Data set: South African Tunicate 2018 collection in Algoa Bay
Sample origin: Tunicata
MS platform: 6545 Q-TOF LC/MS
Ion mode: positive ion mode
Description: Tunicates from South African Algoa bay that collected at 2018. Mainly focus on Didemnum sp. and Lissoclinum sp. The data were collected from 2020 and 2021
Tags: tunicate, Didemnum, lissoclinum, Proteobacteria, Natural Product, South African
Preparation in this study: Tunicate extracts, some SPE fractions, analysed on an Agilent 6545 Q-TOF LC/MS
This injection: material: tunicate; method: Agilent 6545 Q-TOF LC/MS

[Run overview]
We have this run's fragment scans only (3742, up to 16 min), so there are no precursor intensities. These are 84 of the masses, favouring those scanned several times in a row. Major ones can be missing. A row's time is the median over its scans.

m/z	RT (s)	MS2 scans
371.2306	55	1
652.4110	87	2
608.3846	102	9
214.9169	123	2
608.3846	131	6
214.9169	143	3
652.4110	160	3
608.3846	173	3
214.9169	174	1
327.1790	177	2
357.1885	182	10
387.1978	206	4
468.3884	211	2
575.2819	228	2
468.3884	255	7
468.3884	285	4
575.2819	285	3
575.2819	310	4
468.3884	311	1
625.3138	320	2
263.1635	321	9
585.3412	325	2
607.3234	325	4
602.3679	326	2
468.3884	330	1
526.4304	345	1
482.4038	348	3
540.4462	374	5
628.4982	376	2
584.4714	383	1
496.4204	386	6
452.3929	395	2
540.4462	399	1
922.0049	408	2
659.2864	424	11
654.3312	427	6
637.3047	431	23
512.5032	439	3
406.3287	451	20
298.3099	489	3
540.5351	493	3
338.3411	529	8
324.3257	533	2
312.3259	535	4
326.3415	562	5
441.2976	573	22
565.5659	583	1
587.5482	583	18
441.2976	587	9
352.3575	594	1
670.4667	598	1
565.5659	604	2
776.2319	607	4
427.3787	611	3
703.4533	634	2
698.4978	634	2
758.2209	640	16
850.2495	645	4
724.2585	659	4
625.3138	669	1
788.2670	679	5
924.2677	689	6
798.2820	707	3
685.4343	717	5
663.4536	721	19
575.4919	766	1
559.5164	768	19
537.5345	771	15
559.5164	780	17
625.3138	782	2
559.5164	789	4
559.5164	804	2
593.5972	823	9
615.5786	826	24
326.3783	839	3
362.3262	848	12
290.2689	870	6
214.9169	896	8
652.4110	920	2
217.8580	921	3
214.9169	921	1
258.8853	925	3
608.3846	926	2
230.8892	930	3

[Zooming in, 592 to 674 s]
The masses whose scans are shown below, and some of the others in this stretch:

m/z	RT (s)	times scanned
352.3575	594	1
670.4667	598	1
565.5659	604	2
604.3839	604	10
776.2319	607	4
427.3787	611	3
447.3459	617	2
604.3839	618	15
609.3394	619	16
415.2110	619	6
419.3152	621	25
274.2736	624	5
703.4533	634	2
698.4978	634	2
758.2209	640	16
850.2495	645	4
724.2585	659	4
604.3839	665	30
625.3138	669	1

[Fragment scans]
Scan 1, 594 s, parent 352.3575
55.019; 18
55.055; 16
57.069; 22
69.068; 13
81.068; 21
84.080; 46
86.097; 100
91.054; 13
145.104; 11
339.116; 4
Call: Likely formula C23H45NO ([M+H]+, ion C23H46NO+). Confidence 0.93.
Peaks:
- 55.019 C3H3O+
- 55.055 C4H7+
- 84.080 C5H10N+
- 86.097 C5H12N+
- 91.054 C7H7+
Chance of each structure for C23H45NO [M+H]+:
- 1-piperidin-1-yloctadecan-1-one, CCCCCCCCCCCCCCCCCC(=O)N1CCCCC1 (in silico), p=13%
- other, p=87%

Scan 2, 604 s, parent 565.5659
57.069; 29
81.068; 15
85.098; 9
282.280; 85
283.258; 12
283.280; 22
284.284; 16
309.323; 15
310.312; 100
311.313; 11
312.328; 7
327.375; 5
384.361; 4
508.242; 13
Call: Tentatively N-[2-(hexadecanoylamino)ethyl]octadecanamide, CCCCCCCCCCCCCCCCCC(=O)NCCNC(=O)CCCCCCCCCCCCCCC or a related isomer (C36H72N2O2, [M+H]+). A better scan would help confirm this. Confidence 0.69.
Peaks:
- 57.069 C4H9+
- 282.280 C18H36NO+
- 310.312 C20H40NO+
- 327.375 C21H47N2+

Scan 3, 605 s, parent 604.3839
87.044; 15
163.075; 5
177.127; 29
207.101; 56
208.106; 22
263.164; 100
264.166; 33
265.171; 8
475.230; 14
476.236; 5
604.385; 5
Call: [M+NH4]+ of C34H50O8, probably Cc1cc(CCC(=O)OCCOCCOCCOC(=O)CCc2cc(C)c(O)c(C(C)(C)C)c2)cc(C(C)(C)C)c1O. Confidence 0.74.
Peaks:
- 87.044 C4H7O2+
- 163.075 C10H11O2+
- 177.127 C12H17O+ (piece *Cc1cc(C)c(O)c(C(C)(C)C)c1)
- 207.101 C12H15O3+
- 263.164 C16H23O3+ (piece *CCOC(=O)CCc1cc(C)c(O)c(C(C)(C)C)c1)
- 475.230 C26H35O8+
- 604.385 C34H54NO8+ precursor
Chance of each structure for C34H50O8 [M+NH4]+:
- Cc1cc(CCC(=O)OCCOCCOCCOC(=O)CCc2cc(C)c(O)c(C(C)(C)C)c2)cc(C(C)(C)C)c1O, p=74%
- Cc1cc(O)c(C(C)(C)C)cc1CCC(=O)OCCOCCOCCOC(=O)CCc1cc(C(C)(C)C)c(O)cc1C, p=5%
- other, p=21%

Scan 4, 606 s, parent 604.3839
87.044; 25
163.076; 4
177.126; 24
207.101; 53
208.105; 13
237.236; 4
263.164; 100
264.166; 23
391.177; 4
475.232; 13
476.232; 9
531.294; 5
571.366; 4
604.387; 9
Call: [M+NH4]+ of C34H50O8, probably Cc1cc(CCC(=O)OCCOCCOCCOC(=O)CCc2cc(C)c(O)c(C(C)(C)C)c2)cc(C(C)(C)C)c1O. Confidence 0.73. Likely class: Benzene and substituted derivatives.
Peaks:
- 87.044 C4H7O2+
- 177.126 C12H17O+ (piece *Cc1cc(C)c(O)c(C(C)(C)C)c1)
- 207.101 C12H15O3+
- 263.164 C16H23O3+ (piece *CCOC(=O)CCc1cc(C)c(O)c(C(C)(C)C)c1)
- 391.177 C21H27O7+
- 475.232 C26H35O8+
- 531.294 C30H43O8+ loss of C4H11N
- 604.387 C34H54NO8+ precursor
Chance of each structure for C34H50O8 [M+NH4]+:
- Cc1cc(CCC(=O)OCCOCCOCCOC(=O)CCc2cc(C)c(O)c(C(C)(C)C)c2)cc(C(C)(C)C)c1O, p=73%
- Cc1cc(O)c(C(C)(C)C)cc1CCC(=O)OCCOCCOCCOC(=O)CCc1cc(C(C)(C)C)c(O)cc1C, p=5%
- other, p=22%

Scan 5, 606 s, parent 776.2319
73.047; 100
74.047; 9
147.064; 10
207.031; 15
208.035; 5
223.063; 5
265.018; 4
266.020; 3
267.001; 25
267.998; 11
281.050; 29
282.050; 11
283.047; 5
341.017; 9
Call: Reads as siloxane background ion. Confidence 0.95.

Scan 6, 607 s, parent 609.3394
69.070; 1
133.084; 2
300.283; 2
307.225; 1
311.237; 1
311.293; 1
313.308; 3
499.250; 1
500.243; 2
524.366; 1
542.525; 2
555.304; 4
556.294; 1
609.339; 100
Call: Tentative composition C34H50NaO8+. A better scan would help confirm this.

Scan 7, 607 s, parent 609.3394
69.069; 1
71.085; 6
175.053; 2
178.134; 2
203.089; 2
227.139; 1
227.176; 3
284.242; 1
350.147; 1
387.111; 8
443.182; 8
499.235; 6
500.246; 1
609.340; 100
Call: Tentative composition C34H50NaO8+. A better scan would help confirm this.

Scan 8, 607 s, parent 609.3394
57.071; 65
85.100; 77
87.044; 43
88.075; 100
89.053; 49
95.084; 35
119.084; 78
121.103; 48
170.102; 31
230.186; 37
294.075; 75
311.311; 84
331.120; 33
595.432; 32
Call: Tentative composition C34H50NaO8+. A better scan would help confirm this.

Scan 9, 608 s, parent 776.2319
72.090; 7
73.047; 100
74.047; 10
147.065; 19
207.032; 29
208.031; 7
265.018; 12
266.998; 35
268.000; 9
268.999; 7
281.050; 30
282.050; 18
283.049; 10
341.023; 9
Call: Reads as siloxane background ion. Confidence 0.95.

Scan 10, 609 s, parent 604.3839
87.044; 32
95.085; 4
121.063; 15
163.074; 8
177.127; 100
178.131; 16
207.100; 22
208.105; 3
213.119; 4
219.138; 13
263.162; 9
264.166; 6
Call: [M+NH4]+ of C34H50O8, probably Cc1cc(CCC(=O)OCCOCCOCCOC(=O)CCc2cc(C)c(O)c(C(C)(C)C)c2)cc(C(C)(C)C)c1O. Confidence 0.84. Likely class: Benzene and substituted derivatives.
Peaks:
- 87.044 C4H7O2+
- 177.127 C12H17O+ (piece *Cc1cc(C)c(O)c(C(C)(C)C)c1)
- 207.100 C12H15O3+
- 219.138 C14H19O2+ (piece *C(=O)CCc1cc(C)c(O)c(C(C)(C)C)c1)
Chance of each structure for C34H50O8 [M+NH4]+:
- Cc1cc(CCC(=O)OCCOCCOCCOC(=O)CCc2cc(C)c(O)c(C(C)(C)C)c2)cc(C(C)(C)C)c1O, p=84%
- other, p=16%

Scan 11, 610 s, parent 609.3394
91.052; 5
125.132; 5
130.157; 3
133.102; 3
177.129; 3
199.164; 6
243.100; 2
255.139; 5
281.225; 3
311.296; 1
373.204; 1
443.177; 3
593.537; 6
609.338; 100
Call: Tentative composition C34H50NaO8+. A better scan would help confirm this.

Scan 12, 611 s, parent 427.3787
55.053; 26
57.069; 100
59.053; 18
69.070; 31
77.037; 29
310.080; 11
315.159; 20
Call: Tentative composition C26H51O4+. Confidence 0.71.
Peaks:
- 55.053 C4H7+
- 57.069 C4H9+
- 69.070 C5H9+
Chance of each structure for C26H50O4 [M+H]+:
- 2-dodecanoyloxyethyl dodecanoate, CCCCCCCCCCCC(=O)OCCOC(=O)CCCCCCCCCCC, p=7%
- bis(6-methylheptyl) decanedioate, CC(C)CCCCCOC(=O)CCCCCCCCC(=O)OCCCCCC(C)C, p=5%
- CCCCCCCCCCCCCCCC(=O)OCCCCCCCC(=O)OCC (in silico), p=4%
- other, p=84%

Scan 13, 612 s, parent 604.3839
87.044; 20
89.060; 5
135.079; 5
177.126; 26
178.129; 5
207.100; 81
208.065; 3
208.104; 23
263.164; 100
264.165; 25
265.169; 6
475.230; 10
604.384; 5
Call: [M+NH4]+ of C34H50O8, probably Cc1cc(CCC(=O)OCCOCCOCCOC(=O)CCc2cc(C)c(O)c(C(C)(C)C)c2)cc(C(C)(C)C)c1O. Confidence 0.73. Likely class: Benzene and substituted derivatives.
Peaks:
- 87.044 C4H7O2+
- 207.100 C12H15O3+
- 263.164 C16H23O3+ (piece *CCOC(=O)CCc1cc(C)c(O)c(C(C)(C)C)c1)
- 475.230 C26H35O8+
- 604.384 C34H54NO8+ precursor
Chance of each structure for C34H50O8 [M+NH4]+:
- Cc1cc(CCC(=O)OCCOCCOCCOC(=O)CCc2cc(C)c(O)c(C(C)(C)C)c2)cc(C(C)(C)C)c1O, p=73%
- Cc1cc(O)c(C(C)(C)C)cc1CCC(=O)OCCOCCOCCOC(=O)CCc1cc(C(C)(C)C)c(O)cc1C, p=5%
- other, p=22%

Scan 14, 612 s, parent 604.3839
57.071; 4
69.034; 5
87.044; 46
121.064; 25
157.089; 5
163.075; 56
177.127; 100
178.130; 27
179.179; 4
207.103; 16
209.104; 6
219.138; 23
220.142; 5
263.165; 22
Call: [M+NH4]+ of C34H50O8, probably Cc1cc(CCC(=O)OCCOCCOCCOC(=O)CCc2cc(C)c(O)c(C(C)(C)C)c2)cc(C(C)(C)C)c1O. Confidence 0.83. Likely class: Benzene and substituted derivatives.
Peaks:
- 69.034 C4H5O+
- 87.044 C4H7O2+
- 121.064 C8H9O+
- 163.075 C10H11O2+
- 177.127 C12H17O+ (piece *Cc1cc(C)c(O)c(C(C)(C)C)c1)
- 179.179 C13H23+
- 219.138 C14H19O2+ (piece *C(=O)CCc1cc(C)c(O)c(C(C)(C)C)c1)
- 263.165 C16H23O3+ (piece *CCOC(=O)CCc1cc(C)c(O)c(C(C)(C)C)c1)
Chance of each structure for C34H50O8 [M+NH4]+:
- Cc1cc(CCC(=O)OCCOCCOCCOC(=O)CCc2cc(C)c(O)c(C(C)(C)C)c2)cc(C(C)(C)C)c1O, p=83%
- other, p=17%

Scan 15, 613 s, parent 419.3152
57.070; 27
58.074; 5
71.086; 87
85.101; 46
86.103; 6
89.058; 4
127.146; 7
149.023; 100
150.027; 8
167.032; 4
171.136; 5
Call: Tentative formulas, best first: C26H43O4+ 0.83. If right, neutral C26H42O4, [M+H]+. Assuming C26H43O4+: assigned product ions: 149.023 C8H5O3+, 85.101 C6H13+, 71.086 C5H11+, 57.070 C4H9+. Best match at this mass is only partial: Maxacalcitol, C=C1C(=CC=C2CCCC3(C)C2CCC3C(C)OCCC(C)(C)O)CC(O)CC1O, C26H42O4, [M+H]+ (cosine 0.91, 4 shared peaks).

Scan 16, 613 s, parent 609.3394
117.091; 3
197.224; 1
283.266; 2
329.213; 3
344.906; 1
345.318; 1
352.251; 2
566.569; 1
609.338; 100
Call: Tentative composition C34H50NaO8+. A better scan would help confirm this.

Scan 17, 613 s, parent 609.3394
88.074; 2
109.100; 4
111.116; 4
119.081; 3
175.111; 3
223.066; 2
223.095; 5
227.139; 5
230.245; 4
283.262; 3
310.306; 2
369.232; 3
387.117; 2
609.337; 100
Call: Tentative composition C34H50NaO8+. A better scan would help confirm this.

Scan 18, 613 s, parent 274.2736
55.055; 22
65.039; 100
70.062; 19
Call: Composition C16H36NO2+; not identified further. A better scan would help confirm this. Confidence 0.96.
Peaks:
- 55.055 C4H7+
- 65.039 C5H5+

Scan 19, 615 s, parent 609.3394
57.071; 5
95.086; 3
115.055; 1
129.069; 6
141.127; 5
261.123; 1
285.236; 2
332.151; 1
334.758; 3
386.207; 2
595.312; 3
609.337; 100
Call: Tentative composition C34H50NaO8+. A better scan would help confirm this. Confidence 0.73.
Peaks:
- 95.086 C7H11+
- 129.069 C10H9+
- 141.127 C9H17O+
- 609.337 C34H50NaO8+ precursor

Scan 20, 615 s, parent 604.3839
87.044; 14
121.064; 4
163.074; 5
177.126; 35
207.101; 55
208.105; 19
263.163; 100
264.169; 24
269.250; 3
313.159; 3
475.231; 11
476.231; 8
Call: [M+NH4]+ of C34H50O8, probably Cc1cc(CCC(=O)OCCOCCOCCOC(=O)CCc2cc(C)c(O)c(C(C)(C)C)c2)cc(C(C)(C)C)c1O. Confidence 0.74. Likely class: Benzene and substituted derivatives.
Peaks:
- 87.044 C4H7O2+
- 121.064 C8H9O+
- 177.126 C12H17O+ (piece *Cc1cc(C)c(O)c(C(C)(C)C)c1)
- 207.101 C12H15O3+
- 263.163 C16H23O3+ (piece *CCOC(=O)CCc1cc(C)c(O)c(C(C)(C)C)c1)
- 475.231 C26H35O8+
Chance of each structure for C34H50O8 [M+NH4]+:
- Cc1cc(CCC(=O)OCCOCCOCCOC(=O)CCc2cc(C)c(O)c(C(C)(C)C)c2)cc(C(C)(C)C)c1O, p=74%
- Cc1cc(O)c(C(C)(C)C)cc1CCC(=O)OCCOCCOCCOC(=O)CCc1cc(C(C)(C)C)c(O)cc1C, p=5%
- other, p=21%

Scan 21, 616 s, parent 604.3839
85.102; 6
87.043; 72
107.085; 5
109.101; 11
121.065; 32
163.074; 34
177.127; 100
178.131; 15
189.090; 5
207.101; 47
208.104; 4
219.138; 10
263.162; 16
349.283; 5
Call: [M+NH4]+ of C34H50O8, probably Cc1cc(CCC(=O)OCCOCCOCCOC(=O)CCc2cc(C)c(O)c(C(C)(C)C)c2)cc(C(C)(C)C)c1O. Confidence 0.83. Likely class: Benzene and substituted derivatives.
Peaks:
- 85.102 C6H13+
- 87.043 C4H7O2+
- 107.085 C8H11+
- 109.101 C8H13+
- 121.065 C8H9O+
- 177.127 C12H17O+ (piece *Cc1cc(C)c(O)c(C(C)(C)C)c1)
- 207.101 C12H15O3+
- 219.138 C14H19O2+ (piece *C(=O)CCc1cc(C)c(O)c(C(C)(C)C)c1)
Chance of each structure for C34H50O8 [M+NH4]+:
- Cc1cc(CCC(=O)OCCOCCOCCOC(=O)CCc2cc(C)c(O)c(C(C)(C)C)c2)cc(C(C)(C)C)c1O, p=83%
- other, p=17%

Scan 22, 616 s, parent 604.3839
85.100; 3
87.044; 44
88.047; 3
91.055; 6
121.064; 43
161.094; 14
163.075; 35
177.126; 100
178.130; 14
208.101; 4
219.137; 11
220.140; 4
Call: [M+NH4]+ of C34H50O8, probably Cc1cc(CCC(=O)OCCOCCOCCOC(=O)CCc2cc(C)c(O)c(C(C)(C)C)c2)cc(C(C)(C)C)c1O. Confidence 0.72.
Peaks:
- 87.044 C4H7O2+
- 91.055 C7H7+ benzyl/tropylium
- 121.064 C8H9O+
- 163.075 C10H11O2+
- 177.126 C12H17O+ (piece *Cc1cc(C)c(O)c(C(C)(C)C)c1)
- 219.137 C14H19O2+ (piece *C(=O)CCc1cc(C)c(O)c(C(C)(C)C)c1)
Chance of each structure for C34H50O8 [M+NH4]+:
- Cc1cc(CCC(=O)OCCOCCOCCOC(=O)CCc2cc(C)c(O)c(C(C)(C)C)c2)cc(C(C)(C)C)c1O, p=72%
- Cc1cc(CCC(=O)OCCOCCOCCOC(=O)CCc2cc(C)c(O)c(C(C)(C)C)c2)cc(CC(C)C)c1O, p=3%
- other, p=25%

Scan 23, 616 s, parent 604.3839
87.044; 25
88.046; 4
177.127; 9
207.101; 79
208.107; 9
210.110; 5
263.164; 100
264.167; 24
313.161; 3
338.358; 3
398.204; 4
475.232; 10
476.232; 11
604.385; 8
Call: [M+NH4]+ of C34H50O8, probably Cc1cc(CCC(=O)OCCOCCOCCOC(=O)CCc2cc(C)c(O)c(C(C)(C)C)c2)cc(C(C)(C)C)c1O. Confidence 0.73.
Peaks:
- 87.044 C4H7O2+
- 177.127 C12H17O+ (piece *Cc1cc(C)c(O)c(C(C)(C)C)c1)
- 207.101 C12H15O3+
- 263.164 C16H23O3+ (piece *CCOC(=O)CCc1cc(C)c(O)c(C(C)(C)C)c1)
- 475.232 C26H35O8+
- 604.385 C34H54NO8+ precursor
Chance of each structure for C34H50O8 [M+NH4]+:
- Cc1cc(CCC(=O)OCCOCCOCCOC(=O)CCc2cc(C)c(O)c(C(C)(C)C)c2)cc(C(C)(C)C)c1O, p=73%
- Cc1cc(O)c(C(C)(C)C)cc1CCC(=O)OCCOCCOCCOC(=O)CCc1cc(C(C)(C)C)c(O)cc1C, p=5%
- other, p=22%

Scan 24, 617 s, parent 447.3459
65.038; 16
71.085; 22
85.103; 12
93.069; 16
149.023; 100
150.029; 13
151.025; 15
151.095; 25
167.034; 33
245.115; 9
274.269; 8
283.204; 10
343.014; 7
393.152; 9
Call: Likely formula C28H46O4 ([M+H]+, ion C28H47O4+). Confidence 0.82. Likely class: Benzene and substituted derivatives.
Peaks:
- 65.038 C5H5+
- 71.085 C5H11+
- 149.023 C8H5O3+
- 167.034 C8H7O4+
Chance of each structure for C28H46O4 [M+H]+:
- CC(CCC(=O)OCC=CCO)C1CCC2C3C(O)CC4CCCCC4(C)C3CCC12C, p=12%
- bis(2-propylheptyl) benzene-1,2-dicarboxylate, CCCCCC(CCC)COC(=O)c1ccccc1C(=O)OCC(CCC)CCCCC, p=7%
- other, p=81%

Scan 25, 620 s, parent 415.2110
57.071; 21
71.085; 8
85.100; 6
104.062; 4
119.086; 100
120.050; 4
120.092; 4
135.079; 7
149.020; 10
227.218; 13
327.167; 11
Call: Tentative composition C24H31O6+. Confidence 0.55.
Peaks:
- 57.071 C4H9+
- 71.085 C5H11+
- 119.086 C9H11+
Chance of each structure for C24H30O6 [M+H]+:
- Austinoneol, C=C1C2(C)CC3=C(C)C4(C=CC(=O)OC4(C)C)CCC3(C)C1(C(=O)OC)C(=O)C2O, p=31%
- other, p=69%

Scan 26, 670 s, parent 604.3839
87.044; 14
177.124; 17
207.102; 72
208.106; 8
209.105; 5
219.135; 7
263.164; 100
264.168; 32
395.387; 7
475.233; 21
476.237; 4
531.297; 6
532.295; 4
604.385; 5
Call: [M+NH4]+ of C34H50O8, probably Cc1cc(CCC(=O)OCCOCCOCCOC(=O)CCc2cc(C)c(O)c(C(C)(C)C)c2)cc(C(C)(C)C)c1O. Confidence 0.73.
Peaks:
- 87.044 C4H7O2+
- 207.102 C12H15O3+
- 263.164 C16H23O3+ (piece *CCOC(=O)CCc1cc(C)c(O)c(C(C)(C)C)c1)
- 475.233 C26H35O8+
- 531.297 C30H43O8+ loss of C4H11N
- 604.385 C34H54NO8+ precursor
Chance of each structure for C34H50O8 [M+NH4]+:
- Cc1cc(CCC(=O)OCCOCCOCCOC(=O)CCc2cc(C)c(O)c(C(C)(C)C)c2)cc(C(C)(C)C)c1O, p=73%
- Cc1cc(O)c(C(C)(C)C)cc1CCC(=O)OCCOCCOCCOC(=O)CCc1cc(C(C)(C)C)c(O)cc1C, p=5%
- other, p=22%

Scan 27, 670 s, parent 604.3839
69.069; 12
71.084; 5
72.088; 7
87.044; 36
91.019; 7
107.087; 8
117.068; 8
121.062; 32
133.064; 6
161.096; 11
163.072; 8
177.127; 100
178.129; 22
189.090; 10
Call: [M+NH4]+ of C34H50O8; best candidate, uncertain: Cc1cc(CCC(=O)OCCOCCOCCOC(=O)CCc2cc(C)c(O)c(C(C)(C)C)c2)cc(C(C)(C)C)c1O. Confidence 0.69.
Peaks:
- 69.069 C5H9+
- 87.044 C4H7O2+
- 133.064 C9H9O+
- 161.096 C11H13O+
- 177.127 C12H17O+
- 189.090 C12H13O2+
Chance of each structure for C34H50O8 [M+NH4]+:
- Cc1cc(CCC(=O)OCCOCCOCCOC(=O)CCc2cc(C)c(O)c(C(C)(C)C)c2)cc(C(C)(C)C)c1O, p=69%
- Cc1cc(CCC(=O)OCCOCCOCCOC(=O)CCc2cc(C)c(O)c(C(C)(C)C)c2)cc(CC(C)C)c1O, p=3%
- other, p=28%

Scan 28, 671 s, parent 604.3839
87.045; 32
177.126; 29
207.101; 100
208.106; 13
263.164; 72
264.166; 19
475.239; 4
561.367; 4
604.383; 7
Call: [M+NH4]+ of C34H50O8, probably Cc1cc(CCC(=O)OCCOCCOCCOC(=O)CCc2cc(C)c(O)c(C(C)(C)C)c2)cc(C(C)(C)C)c1O. Confidence 0.73.
Peaks:
- 177.126 C12H17O+ (piece *Cc1cc(C)c(O)c(C(C)(C)C)c1)
- 207.101 C12H15O3+
- 263.164 C16H23O3+ (piece *CCOC(=O)CCc1cc(C)c(O)c(C(C)(C)C)c1)
- 604.383 C34H54NO8+ precursor
Chance of each structure for C34H50O8 [M+NH4]+:
- Cc1cc(CCC(=O)OCCOCCOCCOC(=O)CCc2cc(C)c(O)c(C(C)(C)C)c2)cc(C(C)(C)C)c1O, p=73%
- Cc1cc(O)c(C(C)(C)C)cc1CCC(=O)OCCOCCOCCOC(=O)CCc1cc(C(C)(C)C)c(O)cc1C, p=5%
- other, p=22%

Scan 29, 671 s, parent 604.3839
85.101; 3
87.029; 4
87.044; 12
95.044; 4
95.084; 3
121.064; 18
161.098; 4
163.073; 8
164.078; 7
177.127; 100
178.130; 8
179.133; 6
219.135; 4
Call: [M+NH4]+ of C34H50O8; best candidate, uncertain: Cc1cc(CCC(=O)OCCOCCOCCOC(=O)CCc2cc(C)c(O)c(C(C)(C)C)c2)cc(C(C)(C)C)c1O. Confidence 0.62. Likely class: Benzene and substituted derivatives. A better scan would help confirm this.
Peaks:
- 87.044 C4H7O2+
- 121.064 C8H9O+
- 177.127 C12H17O+
Chance of each structure for C34H50O8 [M+NH4]+:
- Cc1cc(CCC(=O)OCCOCCOCCOC(=O)CCc2cc(C)c(O)c(C(C)(C)C)c2)cc(C(C)(C)C)c1O, p=62%
- other, p=38%

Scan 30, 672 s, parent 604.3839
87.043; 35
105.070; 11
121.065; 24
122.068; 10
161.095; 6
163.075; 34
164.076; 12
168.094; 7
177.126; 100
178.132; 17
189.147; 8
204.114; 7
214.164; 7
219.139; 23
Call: [M+NH4]+ of C34H50O8, probably Cc1cc(CCC(=O)OCCOCCOCCOC(=O)CCc2cc(C)c(O)c(C(C)(C)C)c2)cc(C(C)(C)C)c1O. Confidence 0.70. Likely class: Benzene and substituted derivatives.
Peaks:
- 87.043 C4H7O2+
- 105.070 C8H9+
- 121.065 C8H9O+
- 161.095 C11H13O+
- 163.075 C10H11O2+
- 177.126 C12H17O+ (piece *Cc1cc(C)c(O)c(C(C)(C)C)c1)
Chance of each structure for C34H50O8 [M+NH4]+:
- Cc1cc(CCC(=O)OCCOCCOCCOC(=O)CCc2cc(C)c(O)c(C(C)(C)C)c2)cc(C(C)(C)C)c1O, p=70%
- Cc1cc(CCC(=O)OCCOCCOCCOC(=O)CCc2cc(C)c(O)c(C(C)(C)C)c2)cc(CC(C)C)c1O, p=3%
- other, p=27%

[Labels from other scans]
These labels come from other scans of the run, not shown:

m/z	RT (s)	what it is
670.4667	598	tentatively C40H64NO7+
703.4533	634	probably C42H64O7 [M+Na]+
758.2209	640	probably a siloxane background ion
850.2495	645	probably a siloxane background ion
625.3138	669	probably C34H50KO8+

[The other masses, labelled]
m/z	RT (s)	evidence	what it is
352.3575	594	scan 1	probably C23H45NO [M+H]+
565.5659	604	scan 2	tentatively N-[2-(hexadecanoylamino)ethyl]octadecanamide or an isomer, C36H72N2O2 [M+H]+, usually a lab contaminant
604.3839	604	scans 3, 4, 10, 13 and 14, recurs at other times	likely Cc1cc(CCC(=O)OCCOCCOCCOC(=O)CCc2cc(C)c(O)c(C(C)(C)C)c2)cc(C(C)(C)C)c1O, C34H50O8 [M+NH4]+, usually a lab contaminant (perhaps background, or a peak's tail)
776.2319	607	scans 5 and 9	probably a siloxane background ion
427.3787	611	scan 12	tentatively C26H51O4+
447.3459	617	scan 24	probably C28H46O4 [M+H]+
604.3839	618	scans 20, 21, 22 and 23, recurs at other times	likely Cc1cc(CCC(=O)OCCOCCOCCOC(=O)CCc2cc(C)c(O)c(C(C)(C)C)c2)cc(C(C)(C)C)c1O, C34H50O8 [M+NH4]+, usually a lab contaminant (perhaps background, or a peak's tail)
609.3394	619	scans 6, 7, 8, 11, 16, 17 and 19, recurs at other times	tentatively C34H50NaO8+ (perhaps background, or a peak's tail)
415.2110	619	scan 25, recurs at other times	tentatively C24H31O6+ (perhaps background, or a peak's tail)
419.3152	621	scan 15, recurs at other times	unlabelled (perhaps background, or a peak's tail)
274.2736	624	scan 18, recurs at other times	probably C16H36NO2+ (perhaps background, or a peak's tail)
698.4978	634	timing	probably [M+NH4]+ of the molecule that gives 703.4533 (C42H64O7)
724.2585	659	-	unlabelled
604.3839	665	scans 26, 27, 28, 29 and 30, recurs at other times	likely Cc1cc(CCC(=O)OCCOCCOCCOC(=O)CCc2cc(C)c(O)c(C(C)(C)C)c2)cc(C(C)(C)C)c1O, C34H50O8 [M+NH4]+, usually a lab contaminant (perhaps background, or a peak's tail)

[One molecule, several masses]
- At 634 s, 2 masses probably come from one molecule, C42H64O7: 703.4533 [M+Na]+ and 698.4978 [M+NH4]+.